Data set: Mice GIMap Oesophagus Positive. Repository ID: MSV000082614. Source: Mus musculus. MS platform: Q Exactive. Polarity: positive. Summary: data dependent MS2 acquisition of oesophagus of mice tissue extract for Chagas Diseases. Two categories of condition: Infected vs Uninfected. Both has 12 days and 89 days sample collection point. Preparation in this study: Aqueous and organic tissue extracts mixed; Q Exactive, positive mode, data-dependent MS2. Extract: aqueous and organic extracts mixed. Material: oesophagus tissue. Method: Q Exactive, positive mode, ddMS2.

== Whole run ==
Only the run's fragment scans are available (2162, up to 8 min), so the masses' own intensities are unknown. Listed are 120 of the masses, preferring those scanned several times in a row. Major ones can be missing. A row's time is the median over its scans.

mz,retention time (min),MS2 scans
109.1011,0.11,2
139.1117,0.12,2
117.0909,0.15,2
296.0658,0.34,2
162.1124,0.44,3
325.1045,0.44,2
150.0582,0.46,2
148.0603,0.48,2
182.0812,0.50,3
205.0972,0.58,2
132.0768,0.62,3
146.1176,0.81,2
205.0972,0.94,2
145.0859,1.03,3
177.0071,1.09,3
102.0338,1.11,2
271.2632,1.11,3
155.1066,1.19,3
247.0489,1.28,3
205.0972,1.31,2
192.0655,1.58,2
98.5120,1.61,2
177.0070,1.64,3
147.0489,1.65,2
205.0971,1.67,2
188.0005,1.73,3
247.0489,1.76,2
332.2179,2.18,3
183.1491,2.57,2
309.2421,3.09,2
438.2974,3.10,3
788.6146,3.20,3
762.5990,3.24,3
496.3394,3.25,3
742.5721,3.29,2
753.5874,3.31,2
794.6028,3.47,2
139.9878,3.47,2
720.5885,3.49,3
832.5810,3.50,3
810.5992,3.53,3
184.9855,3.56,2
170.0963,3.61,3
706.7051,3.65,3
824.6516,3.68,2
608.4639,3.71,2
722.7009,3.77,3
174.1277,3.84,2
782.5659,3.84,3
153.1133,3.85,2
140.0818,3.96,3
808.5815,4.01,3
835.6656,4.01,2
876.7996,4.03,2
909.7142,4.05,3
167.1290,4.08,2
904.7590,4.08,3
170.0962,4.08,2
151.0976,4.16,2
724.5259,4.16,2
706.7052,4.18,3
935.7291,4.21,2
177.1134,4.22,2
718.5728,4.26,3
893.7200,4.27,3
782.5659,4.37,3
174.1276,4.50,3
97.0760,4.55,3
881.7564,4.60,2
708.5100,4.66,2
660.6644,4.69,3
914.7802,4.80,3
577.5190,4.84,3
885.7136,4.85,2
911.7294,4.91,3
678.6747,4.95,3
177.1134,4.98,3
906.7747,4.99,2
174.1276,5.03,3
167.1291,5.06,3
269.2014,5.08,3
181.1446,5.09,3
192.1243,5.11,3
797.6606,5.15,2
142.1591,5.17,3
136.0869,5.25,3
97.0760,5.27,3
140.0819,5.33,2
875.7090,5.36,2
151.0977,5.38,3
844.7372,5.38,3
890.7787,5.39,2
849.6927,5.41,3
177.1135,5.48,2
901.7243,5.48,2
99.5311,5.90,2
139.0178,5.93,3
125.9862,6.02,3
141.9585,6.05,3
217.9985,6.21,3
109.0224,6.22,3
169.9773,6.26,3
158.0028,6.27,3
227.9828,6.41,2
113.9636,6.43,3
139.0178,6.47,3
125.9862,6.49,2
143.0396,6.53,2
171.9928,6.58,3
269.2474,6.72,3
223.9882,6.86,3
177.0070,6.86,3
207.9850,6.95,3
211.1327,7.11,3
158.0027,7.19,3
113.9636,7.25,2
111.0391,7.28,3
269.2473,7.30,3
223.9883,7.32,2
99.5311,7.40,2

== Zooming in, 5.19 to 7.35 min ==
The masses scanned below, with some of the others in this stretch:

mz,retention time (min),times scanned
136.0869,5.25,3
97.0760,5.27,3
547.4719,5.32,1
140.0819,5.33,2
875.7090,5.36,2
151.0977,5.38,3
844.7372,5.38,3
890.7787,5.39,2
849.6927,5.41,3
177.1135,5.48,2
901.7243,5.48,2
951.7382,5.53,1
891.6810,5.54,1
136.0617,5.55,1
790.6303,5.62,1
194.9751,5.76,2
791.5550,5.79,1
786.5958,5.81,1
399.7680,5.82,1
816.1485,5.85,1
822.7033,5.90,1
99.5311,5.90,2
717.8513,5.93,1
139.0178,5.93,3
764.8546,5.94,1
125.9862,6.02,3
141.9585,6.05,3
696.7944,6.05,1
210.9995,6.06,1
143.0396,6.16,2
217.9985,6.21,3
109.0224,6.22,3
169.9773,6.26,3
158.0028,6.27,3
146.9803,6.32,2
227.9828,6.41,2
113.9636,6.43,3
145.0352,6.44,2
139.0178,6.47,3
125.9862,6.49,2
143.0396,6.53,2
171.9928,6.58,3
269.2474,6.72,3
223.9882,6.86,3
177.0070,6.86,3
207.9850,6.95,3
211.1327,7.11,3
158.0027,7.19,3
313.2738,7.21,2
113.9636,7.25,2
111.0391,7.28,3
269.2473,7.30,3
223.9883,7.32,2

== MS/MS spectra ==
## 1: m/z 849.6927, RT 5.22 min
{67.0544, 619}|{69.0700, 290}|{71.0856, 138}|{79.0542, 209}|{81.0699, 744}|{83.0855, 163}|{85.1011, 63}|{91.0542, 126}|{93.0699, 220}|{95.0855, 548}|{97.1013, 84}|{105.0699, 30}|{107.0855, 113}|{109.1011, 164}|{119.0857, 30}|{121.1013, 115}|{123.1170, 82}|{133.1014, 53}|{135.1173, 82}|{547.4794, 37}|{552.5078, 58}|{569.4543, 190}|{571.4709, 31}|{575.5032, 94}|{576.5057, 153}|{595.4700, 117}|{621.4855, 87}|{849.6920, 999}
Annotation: Tentative composition C53H94NaO6+.
Assigned peaks:
67.0544 C5H7+
69.0700 C5H9+
71.0856 C5H11+
79.0542 C6H7+
81.0699 C6H9+
83.0855 C6H11+
85.1011 C6H13+
91.0542 C7H7+
93.0699 C7H9+
95.0855 C7H11+
97.1013 C7H13+
107.0855 C8H11+
109.1011 C8H13+
119.0857 C9H11+
121.1013 C9H13+
123.1170 C9H15+
133.1014 C10H13+
135.1173 C10H15+
575.5032 C37H67O4+
621.4855 C39H66NaO4+
849.6920 precursor

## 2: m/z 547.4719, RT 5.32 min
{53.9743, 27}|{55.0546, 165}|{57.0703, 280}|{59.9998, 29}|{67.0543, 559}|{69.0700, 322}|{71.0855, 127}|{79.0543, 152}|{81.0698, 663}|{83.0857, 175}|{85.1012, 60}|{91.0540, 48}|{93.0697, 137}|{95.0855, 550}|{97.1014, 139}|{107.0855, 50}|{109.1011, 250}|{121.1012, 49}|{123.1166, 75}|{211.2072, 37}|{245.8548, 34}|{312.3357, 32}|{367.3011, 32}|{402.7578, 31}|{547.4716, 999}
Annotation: The ion is C35H63O4+. Estimated probability 0.99. Likely class: Glycerolipids.
Assigned peaks:
55.0546 C4H7+
57.0703 C4H9+
67.0543 C5H7+
69.0700 C5H9+
71.0855 C5H11+
79.0543 C6H7+
81.0698 C6H9+
83.0857 C6H11+
85.1012 C6H13+
91.0540 C7H7+
93.0697 C7H9+
95.0855 C7H11+
97.1014 C7H13+
107.0855 C8H11+
109.1011 C8H13+
121.1012 C9H13+
123.1166 C9H15+
547.4716 precursor

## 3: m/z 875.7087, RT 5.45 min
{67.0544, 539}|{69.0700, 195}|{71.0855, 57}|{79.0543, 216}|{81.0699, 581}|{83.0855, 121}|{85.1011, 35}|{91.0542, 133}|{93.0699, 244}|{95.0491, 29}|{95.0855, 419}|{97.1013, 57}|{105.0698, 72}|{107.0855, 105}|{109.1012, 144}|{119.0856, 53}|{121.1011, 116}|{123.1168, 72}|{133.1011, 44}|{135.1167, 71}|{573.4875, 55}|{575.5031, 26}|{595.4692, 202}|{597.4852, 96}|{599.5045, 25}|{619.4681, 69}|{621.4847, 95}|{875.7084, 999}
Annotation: Tentative composition C55H96NaO6+.
Assigned peaks:
67.0544 C5H7+
69.0700 C5H9+
71.0855 C5H11+
79.0543 C6H7+
81.0699 C6H9+
83.0855 C6H11+
85.1011 C6H13+
91.0542 C7H7+
93.0699 C7H9+
95.0491 C6H7O+
95.0855 C7H11+
97.1013 C7H13+
105.0698 C8H9+
107.0855 C8H11+
109.1012 C8H13+
119.0856 C9H11+
121.1011 C9H13+
123.1168 C9H15+
133.1011 C10H13+
135.1167 C10H15+
573.4875 C37H65O4+
575.5031 C37H67O4+
595.4692 C37H64NaO4+
597.4852 C37H66NaO4+
599.5045 C39H67O4+
619.4681 C39H64NaO4+
621.4847 C39H66NaO4+
875.7084 precursor

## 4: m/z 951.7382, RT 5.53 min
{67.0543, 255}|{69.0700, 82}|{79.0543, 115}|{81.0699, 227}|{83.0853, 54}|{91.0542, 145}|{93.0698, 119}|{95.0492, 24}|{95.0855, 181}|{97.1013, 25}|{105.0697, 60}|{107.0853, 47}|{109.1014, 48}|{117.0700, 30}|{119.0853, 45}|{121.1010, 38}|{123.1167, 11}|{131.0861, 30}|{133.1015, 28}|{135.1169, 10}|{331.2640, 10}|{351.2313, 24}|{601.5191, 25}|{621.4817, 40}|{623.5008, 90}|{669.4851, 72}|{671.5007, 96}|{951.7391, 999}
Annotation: Tentative composition C61H100NaO6+.
Assigned peaks:
67.0543 C5H7+
69.0700 C5H9+
79.0543 C6H7+
81.0699 C6H9+
83.0853 C6H11+
91.0542 C7H7+
93.0698 C7H9+
95.0492 C6H7O+
95.0855 C7H11+
97.1013 C7H13+
105.0697 C8H9+
107.0853 C8H11+
109.1014 C8H13+
117.0700 C9H9+
119.0853 C9H11+
121.1010 C9H13+
123.1167 C9H15+
131.0861 C10H11+
133.1015 C10H13+
331.2640 C22H35O2+
351.2313 C24H31O2+
601.5191 C39H69O4+
623.5008 C39H68NaO4+
951.7391 precursor

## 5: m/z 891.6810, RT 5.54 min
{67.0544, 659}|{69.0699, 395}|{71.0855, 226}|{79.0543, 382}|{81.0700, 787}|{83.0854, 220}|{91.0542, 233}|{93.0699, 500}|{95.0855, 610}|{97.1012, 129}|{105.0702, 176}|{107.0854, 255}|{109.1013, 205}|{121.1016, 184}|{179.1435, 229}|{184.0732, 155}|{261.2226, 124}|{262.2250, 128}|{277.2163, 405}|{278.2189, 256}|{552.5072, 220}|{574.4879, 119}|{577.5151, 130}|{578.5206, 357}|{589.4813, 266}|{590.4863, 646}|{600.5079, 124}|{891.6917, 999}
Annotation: By mass alone: 121.1016 C9H13+, 109.1013 C8H13+, 107.0854 C8H11+, 105.0702 C8H9+, 97.1012 C7H13+, 95.0855 C7H11+, 93.0699 C7H9+, 91.0542 C7H7+, 83.0854 C6H11+, 81.0700 C6H9+, 79.0543 C6H7+, 71.0855 C5H11+, 69.0699 C5H9+, 67.0544 C5H7+. No confident formula. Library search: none.

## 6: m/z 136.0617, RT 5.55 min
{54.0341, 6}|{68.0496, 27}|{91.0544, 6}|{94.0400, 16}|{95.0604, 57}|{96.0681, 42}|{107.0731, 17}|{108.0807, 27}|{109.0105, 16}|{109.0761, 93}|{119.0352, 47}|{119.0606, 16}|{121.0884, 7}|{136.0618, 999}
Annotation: The ion is C5H6N5+.

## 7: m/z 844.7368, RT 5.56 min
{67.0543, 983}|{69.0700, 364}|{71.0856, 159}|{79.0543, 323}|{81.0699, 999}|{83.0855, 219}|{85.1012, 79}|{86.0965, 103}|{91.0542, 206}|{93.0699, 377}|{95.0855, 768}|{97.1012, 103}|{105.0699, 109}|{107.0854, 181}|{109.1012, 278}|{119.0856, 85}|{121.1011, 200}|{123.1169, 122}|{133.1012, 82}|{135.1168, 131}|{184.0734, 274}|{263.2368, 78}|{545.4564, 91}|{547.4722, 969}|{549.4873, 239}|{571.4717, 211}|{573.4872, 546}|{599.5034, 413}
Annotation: The ion is C53H98NO6+. Estimated probability 0.91. Likely class: Glycerolipids.
Assigned peaks:
67.0543 C5H7+
69.0700 C5H9+
71.0856 C5H11+
79.0543 C6H7+
81.0699 C6H9+
83.0855 C6H11+
85.1012 C6H13+
91.0542 C7H7+
93.0699 C7H9+
95.0855 C7H11+
97.1012 C7H13+
105.0699 C8H9+
107.0854 C8H11+
109.1012 C8H13+
119.0856 C9H11+
121.1011 C9H13+
123.1169 C9H15+
133.1012 C10H13+
135.1168 C10H15+
263.2368 C18H31O+
545.4564 C35H61O4+
547.4722 C35H63O4+
549.4873 C35H65O4+
571.4717 C37H63O4+
573.4872 C37H65O4+
599.5034 C39H67O4+

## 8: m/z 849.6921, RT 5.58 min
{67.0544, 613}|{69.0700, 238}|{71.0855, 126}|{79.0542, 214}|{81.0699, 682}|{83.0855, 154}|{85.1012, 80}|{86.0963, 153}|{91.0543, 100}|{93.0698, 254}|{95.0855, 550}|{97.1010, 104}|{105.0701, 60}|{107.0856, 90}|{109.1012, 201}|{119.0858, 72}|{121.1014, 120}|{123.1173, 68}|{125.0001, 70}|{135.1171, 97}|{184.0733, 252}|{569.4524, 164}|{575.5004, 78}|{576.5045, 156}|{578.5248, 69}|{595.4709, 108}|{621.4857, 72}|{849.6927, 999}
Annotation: By mass alone: 135.1171 C10H15+, 123.1173 C9H15+, 121.1014 C9H13+, 119.0858 C9H11+, 109.1012 C8H13+, 107.0856 C8H11+, 105.0701 C8H9+, 97.1010 C7H13+, 95.0855 C7H11+, 93.0698 C7H9+, 91.0543 C7H7+, 86.0963 C5H12N+, 85.1012 C6H13+, 83.0855 C6H11+, 81.0699 C6H9+, 79.0542 C6H7+, 71.0855 C5H11+, 69.0700 C5H9+, 67.0544 C5H7+. No confident formula. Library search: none.

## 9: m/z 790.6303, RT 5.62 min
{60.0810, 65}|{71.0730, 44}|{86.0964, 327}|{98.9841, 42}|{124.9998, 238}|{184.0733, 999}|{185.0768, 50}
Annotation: [M+H]+ of PC 36:0, C44H88NO8P (rule-based lipid annotation).
Assigned peaks:
60.0810 C3H10N+
86.0964 C5H12N+
98.9841 H4O4P+
124.9998 C2H6O4P+
184.0733 C5H15NO4P+

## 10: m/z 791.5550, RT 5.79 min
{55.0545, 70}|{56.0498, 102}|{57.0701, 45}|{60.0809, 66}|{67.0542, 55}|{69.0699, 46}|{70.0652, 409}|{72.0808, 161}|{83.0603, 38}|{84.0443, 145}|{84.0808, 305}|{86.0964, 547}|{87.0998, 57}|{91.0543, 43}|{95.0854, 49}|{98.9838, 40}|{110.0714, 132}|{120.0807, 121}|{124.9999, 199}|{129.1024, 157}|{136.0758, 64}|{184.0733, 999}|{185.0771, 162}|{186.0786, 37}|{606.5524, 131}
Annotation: By mass alone: 136.0758 C8H10NO+, 129.1024 C6H13N2O+, 120.0807 C8H10N+, 110.0714 C5H8N3+, 86.0964 C5H12N+, 84.0808 C5H10N+, 84.0443 C4H6NO+, 72.0808 C4H10N+, 70.0652 C4H8N+, 67.0542 C5H7+, 60.0809 C3H10N+, 56.0498 C3H6N+, 55.0545 C4H7+. No confident formula. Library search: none.

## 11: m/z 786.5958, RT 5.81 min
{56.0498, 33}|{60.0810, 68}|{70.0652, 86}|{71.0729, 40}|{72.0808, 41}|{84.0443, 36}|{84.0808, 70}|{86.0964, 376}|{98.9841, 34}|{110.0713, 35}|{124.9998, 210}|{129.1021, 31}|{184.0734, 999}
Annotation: The ion is C44H85NO8P+. Estimated probability 1.00. Likely class: Glycerophospholipids.
Assigned peaks:
60.0810 C3H10N+
70.0652 C4H8N+
72.0808 C4H10N+
84.0808 C5H10N+
86.0964 C5H12N+
124.9998 C2H6O4P+
184.0734 C5H15NO4P+

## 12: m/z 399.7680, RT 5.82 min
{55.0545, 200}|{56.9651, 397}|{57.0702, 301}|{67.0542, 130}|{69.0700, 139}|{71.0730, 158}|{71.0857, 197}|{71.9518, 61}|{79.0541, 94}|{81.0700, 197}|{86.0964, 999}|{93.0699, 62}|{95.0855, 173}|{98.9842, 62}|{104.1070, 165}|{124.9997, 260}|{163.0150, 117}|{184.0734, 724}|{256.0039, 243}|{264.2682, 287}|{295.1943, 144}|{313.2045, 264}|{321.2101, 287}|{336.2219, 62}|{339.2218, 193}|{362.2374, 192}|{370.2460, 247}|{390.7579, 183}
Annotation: By mass alone: 104.1070 C5H14NO+, 95.0855 C7H11+, 93.0699 C7H9+, 86.0964 C5H12N+, 81.0700 C6H9+, 79.0541 C6H7+, 71.0857 C5H11+, 69.0700 C5H9+, 67.0542 C5H7+, 57.0702 C4H9+, 55.0545 C4H7+. No confident formula. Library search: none.

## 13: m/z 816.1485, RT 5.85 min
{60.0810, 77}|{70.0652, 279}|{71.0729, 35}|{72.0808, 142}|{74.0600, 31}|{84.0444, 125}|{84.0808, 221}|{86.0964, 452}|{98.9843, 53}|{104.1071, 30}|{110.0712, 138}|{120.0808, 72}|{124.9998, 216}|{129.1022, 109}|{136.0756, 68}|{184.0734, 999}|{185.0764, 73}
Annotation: By mass alone: 136.0756 C8H10NO+, 129.1022 C6H13N2O+, 120.0808 C8H10N+, 110.0712 C5H8N3+, 86.0964 C5H12N+, 84.0808 C5H10N+, 84.0444 C4H6NO+, 72.0808 C4H10N+, 70.0652 C4H8N+, 60.0810 C3H10N+. No confident formula. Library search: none.

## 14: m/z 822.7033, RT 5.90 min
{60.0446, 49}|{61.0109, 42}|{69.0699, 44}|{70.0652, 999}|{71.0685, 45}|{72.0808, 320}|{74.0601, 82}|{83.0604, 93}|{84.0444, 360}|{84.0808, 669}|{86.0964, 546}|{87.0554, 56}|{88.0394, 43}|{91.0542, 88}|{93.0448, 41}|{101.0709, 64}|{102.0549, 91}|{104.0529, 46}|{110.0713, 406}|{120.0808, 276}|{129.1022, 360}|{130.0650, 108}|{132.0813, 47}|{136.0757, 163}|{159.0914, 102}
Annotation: By mass alone: 159.0914 C10H11N2+, 136.0757 C8H10NO+, 130.0650 C9H8N+, 129.1022 C6H13N2O+, 120.0808 C8H10N+, 110.0713 C5H8N3+, 102.0549 C4H8NO2+, 101.0709 C4H9N2O+, 91.0542 C7H7+, 87.0554 C3H7N2O+, 86.0964 C5H12N+, 84.0808 C5H10N+, 84.0444 C4H6NO+, 83.0604 C4H7N2+, 74.0601 C3H8NO+, 72.0808 C4H10N+, 70.0652 C4H8N+. No confident formula. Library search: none.

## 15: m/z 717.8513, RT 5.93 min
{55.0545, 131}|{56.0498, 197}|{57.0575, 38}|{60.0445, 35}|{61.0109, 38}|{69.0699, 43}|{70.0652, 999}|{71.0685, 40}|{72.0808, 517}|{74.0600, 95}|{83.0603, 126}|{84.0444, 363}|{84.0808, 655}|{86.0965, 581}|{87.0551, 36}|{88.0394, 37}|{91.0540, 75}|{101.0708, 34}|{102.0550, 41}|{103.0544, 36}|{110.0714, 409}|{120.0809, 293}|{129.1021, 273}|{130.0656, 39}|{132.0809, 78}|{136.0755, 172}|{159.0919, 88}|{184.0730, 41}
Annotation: By mass alone: 159.0919 C10H11N2+, 136.0755 C8H10NO+, 132.0809 C9H10N+, 129.1021 C6H13N2O+, 120.0809 C8H10N+, 110.0714 C5H8N3+, 91.0540 C7H7+, 86.0965 C5H12N+, 84.0808 C5H10N+, 84.0444 C4H6NO+, 83.0603 C4H7N2+, 74.0600 C3H8NO+, 72.0808 C4H10N+, 70.0652 C4H8N+, 56.0498 C3H6N+, 55.0545 C4H7+. No confident formula. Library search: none.

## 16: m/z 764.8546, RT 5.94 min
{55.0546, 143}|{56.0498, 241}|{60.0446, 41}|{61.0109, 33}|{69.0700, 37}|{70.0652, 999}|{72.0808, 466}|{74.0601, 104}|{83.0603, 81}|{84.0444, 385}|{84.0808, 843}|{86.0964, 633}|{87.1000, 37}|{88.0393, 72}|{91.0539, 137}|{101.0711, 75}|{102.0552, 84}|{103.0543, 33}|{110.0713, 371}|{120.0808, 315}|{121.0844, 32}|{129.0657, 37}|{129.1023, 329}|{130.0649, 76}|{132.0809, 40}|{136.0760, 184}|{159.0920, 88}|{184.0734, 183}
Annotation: By mass alone: 159.0920 C10H11N2+, 136.0760 C8H10NO+, 130.0649 C9H8N+, 129.1023 C6H13N2O+, 120.0808 C8H10N+, 110.0713 C5H8N3+, 102.0552 C4H8NO2+, 101.0711 C4H9N2O+, 91.0539 C7H7+, 88.0393 C3H6NO2+, 86.0964 C5H12N+, 84.0808 C5H10N+, 84.0444 C4H6NO+, 83.0603 C4H7N2+, 74.0601 C3H8NO+, 72.0808 C4H10N+, 70.0652 C4H8N+, 56.0498 C3H6N+, 55.0546 C4H7+. No confident formula. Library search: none.

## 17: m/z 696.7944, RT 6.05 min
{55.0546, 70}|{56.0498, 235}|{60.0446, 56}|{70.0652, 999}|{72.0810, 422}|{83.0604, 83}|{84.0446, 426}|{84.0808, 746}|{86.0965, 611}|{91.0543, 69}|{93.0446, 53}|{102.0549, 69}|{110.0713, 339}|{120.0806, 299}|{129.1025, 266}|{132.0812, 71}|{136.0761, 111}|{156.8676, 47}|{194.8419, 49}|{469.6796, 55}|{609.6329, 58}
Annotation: By mass alone: 136.0761 C8H10NO+, 132.0812 C9H10N+, 129.1025 C6H13N2O+, 120.0806 C8H10N+, 110.0713 C5H8N3+, 102.0549 C4H8NO2+, 93.0446 C5H5N2+, 91.0543 C7H7+, 86.0965 C5H12N+, 84.0808 C5H10N+, 84.0446 C4H6NO+, 83.0604 C4H7N2+, 72.0810 C4H10N+, 70.0652 C4H8N+, 60.0446 C2H6NO+, 56.0498 C3H6N+, 55.0546 C4H7+. No confident formula. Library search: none.

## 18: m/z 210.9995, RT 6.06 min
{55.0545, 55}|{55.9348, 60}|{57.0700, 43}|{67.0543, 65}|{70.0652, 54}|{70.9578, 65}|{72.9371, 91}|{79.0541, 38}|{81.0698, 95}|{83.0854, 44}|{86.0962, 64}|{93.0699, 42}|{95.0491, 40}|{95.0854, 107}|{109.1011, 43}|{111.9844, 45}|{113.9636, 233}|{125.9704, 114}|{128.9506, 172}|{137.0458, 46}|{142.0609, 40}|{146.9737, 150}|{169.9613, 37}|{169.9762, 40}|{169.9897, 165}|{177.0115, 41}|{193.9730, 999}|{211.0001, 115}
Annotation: Losses from the precursor: NH3 to 193.9730. By mass alone: 55.0545 C4H7+. Candidate ion formulas, none certain: C8H7N2OS2+ 0.20. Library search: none.

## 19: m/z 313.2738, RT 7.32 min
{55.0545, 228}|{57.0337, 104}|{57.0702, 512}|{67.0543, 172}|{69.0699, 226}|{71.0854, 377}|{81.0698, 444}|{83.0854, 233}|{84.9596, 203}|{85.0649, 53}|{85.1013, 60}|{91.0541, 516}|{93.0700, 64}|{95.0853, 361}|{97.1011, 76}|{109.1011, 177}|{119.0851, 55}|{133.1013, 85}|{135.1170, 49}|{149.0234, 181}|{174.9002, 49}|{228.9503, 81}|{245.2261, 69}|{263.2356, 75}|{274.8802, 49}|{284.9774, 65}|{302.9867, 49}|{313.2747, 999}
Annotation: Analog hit: MG 12:0 | [M+H-H2O]+ | delta +56.0626 | +C4H8. Ion formula C19H37O3+. The scaffold is a hypothesis.
Assigned peaks:
55.0545 C4H7+
57.0337 C3H5O+
57.0702 C4H9+
67.0543 C5H7+
69.0699 C5H9+
71.0854 C5H11+
81.0698 C6H9+
83.0854 C6H11+
85.0649 C5H9O+
85.1013 C6H13+
91.0541 C7H7+
93.0700 C7H9+
95.0853 C7H11+
97.1011 C7H13+
109.1011 C8H13+
119.0851 C9H11+
133.1013 C10H13+
135.1170 C10H15+
313.2747 precursor

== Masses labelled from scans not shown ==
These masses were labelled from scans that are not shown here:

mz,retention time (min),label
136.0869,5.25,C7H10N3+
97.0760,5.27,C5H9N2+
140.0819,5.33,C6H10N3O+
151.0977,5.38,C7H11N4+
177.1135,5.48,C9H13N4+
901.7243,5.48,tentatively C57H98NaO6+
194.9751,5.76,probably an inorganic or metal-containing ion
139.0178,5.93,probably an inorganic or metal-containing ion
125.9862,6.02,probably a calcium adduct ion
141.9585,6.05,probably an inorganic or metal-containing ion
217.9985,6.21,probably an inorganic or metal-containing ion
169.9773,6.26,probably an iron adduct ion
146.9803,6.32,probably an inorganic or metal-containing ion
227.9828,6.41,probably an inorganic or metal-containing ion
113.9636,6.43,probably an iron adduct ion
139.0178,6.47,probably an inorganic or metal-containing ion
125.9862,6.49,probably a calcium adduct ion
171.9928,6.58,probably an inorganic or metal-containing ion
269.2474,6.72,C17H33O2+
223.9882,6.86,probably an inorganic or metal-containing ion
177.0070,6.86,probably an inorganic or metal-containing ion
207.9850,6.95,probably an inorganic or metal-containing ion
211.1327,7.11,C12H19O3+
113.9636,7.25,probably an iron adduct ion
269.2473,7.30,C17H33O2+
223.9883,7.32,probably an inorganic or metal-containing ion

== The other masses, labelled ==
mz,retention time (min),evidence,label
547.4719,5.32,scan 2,C35H63O4+
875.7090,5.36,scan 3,tentatively C55H96NaO6+
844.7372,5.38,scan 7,C53H98NO6+
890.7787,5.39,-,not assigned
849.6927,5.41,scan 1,tentatively C53H94NaO6+
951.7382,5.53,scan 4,tentatively C61H100NaO6+
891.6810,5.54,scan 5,not assigned
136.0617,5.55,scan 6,probably C5H6N5+
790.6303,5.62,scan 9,"PC 36:0, C44H88NO8P [M+H]+"
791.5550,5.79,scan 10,not assigned
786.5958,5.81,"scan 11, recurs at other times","C44H85NO8P+ (perhaps background, or a peak's tail)"
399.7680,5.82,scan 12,not assigned
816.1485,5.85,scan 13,not assigned
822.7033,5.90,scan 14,not assigned
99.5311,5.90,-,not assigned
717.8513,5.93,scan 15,not assigned
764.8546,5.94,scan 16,not assigned
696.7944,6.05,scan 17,not assigned
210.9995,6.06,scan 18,not assigned
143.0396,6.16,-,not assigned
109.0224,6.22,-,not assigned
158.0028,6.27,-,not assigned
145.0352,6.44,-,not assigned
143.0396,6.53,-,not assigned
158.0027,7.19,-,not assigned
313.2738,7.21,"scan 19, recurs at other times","C19H37O3+ (perhaps background, or a peak's tail)"
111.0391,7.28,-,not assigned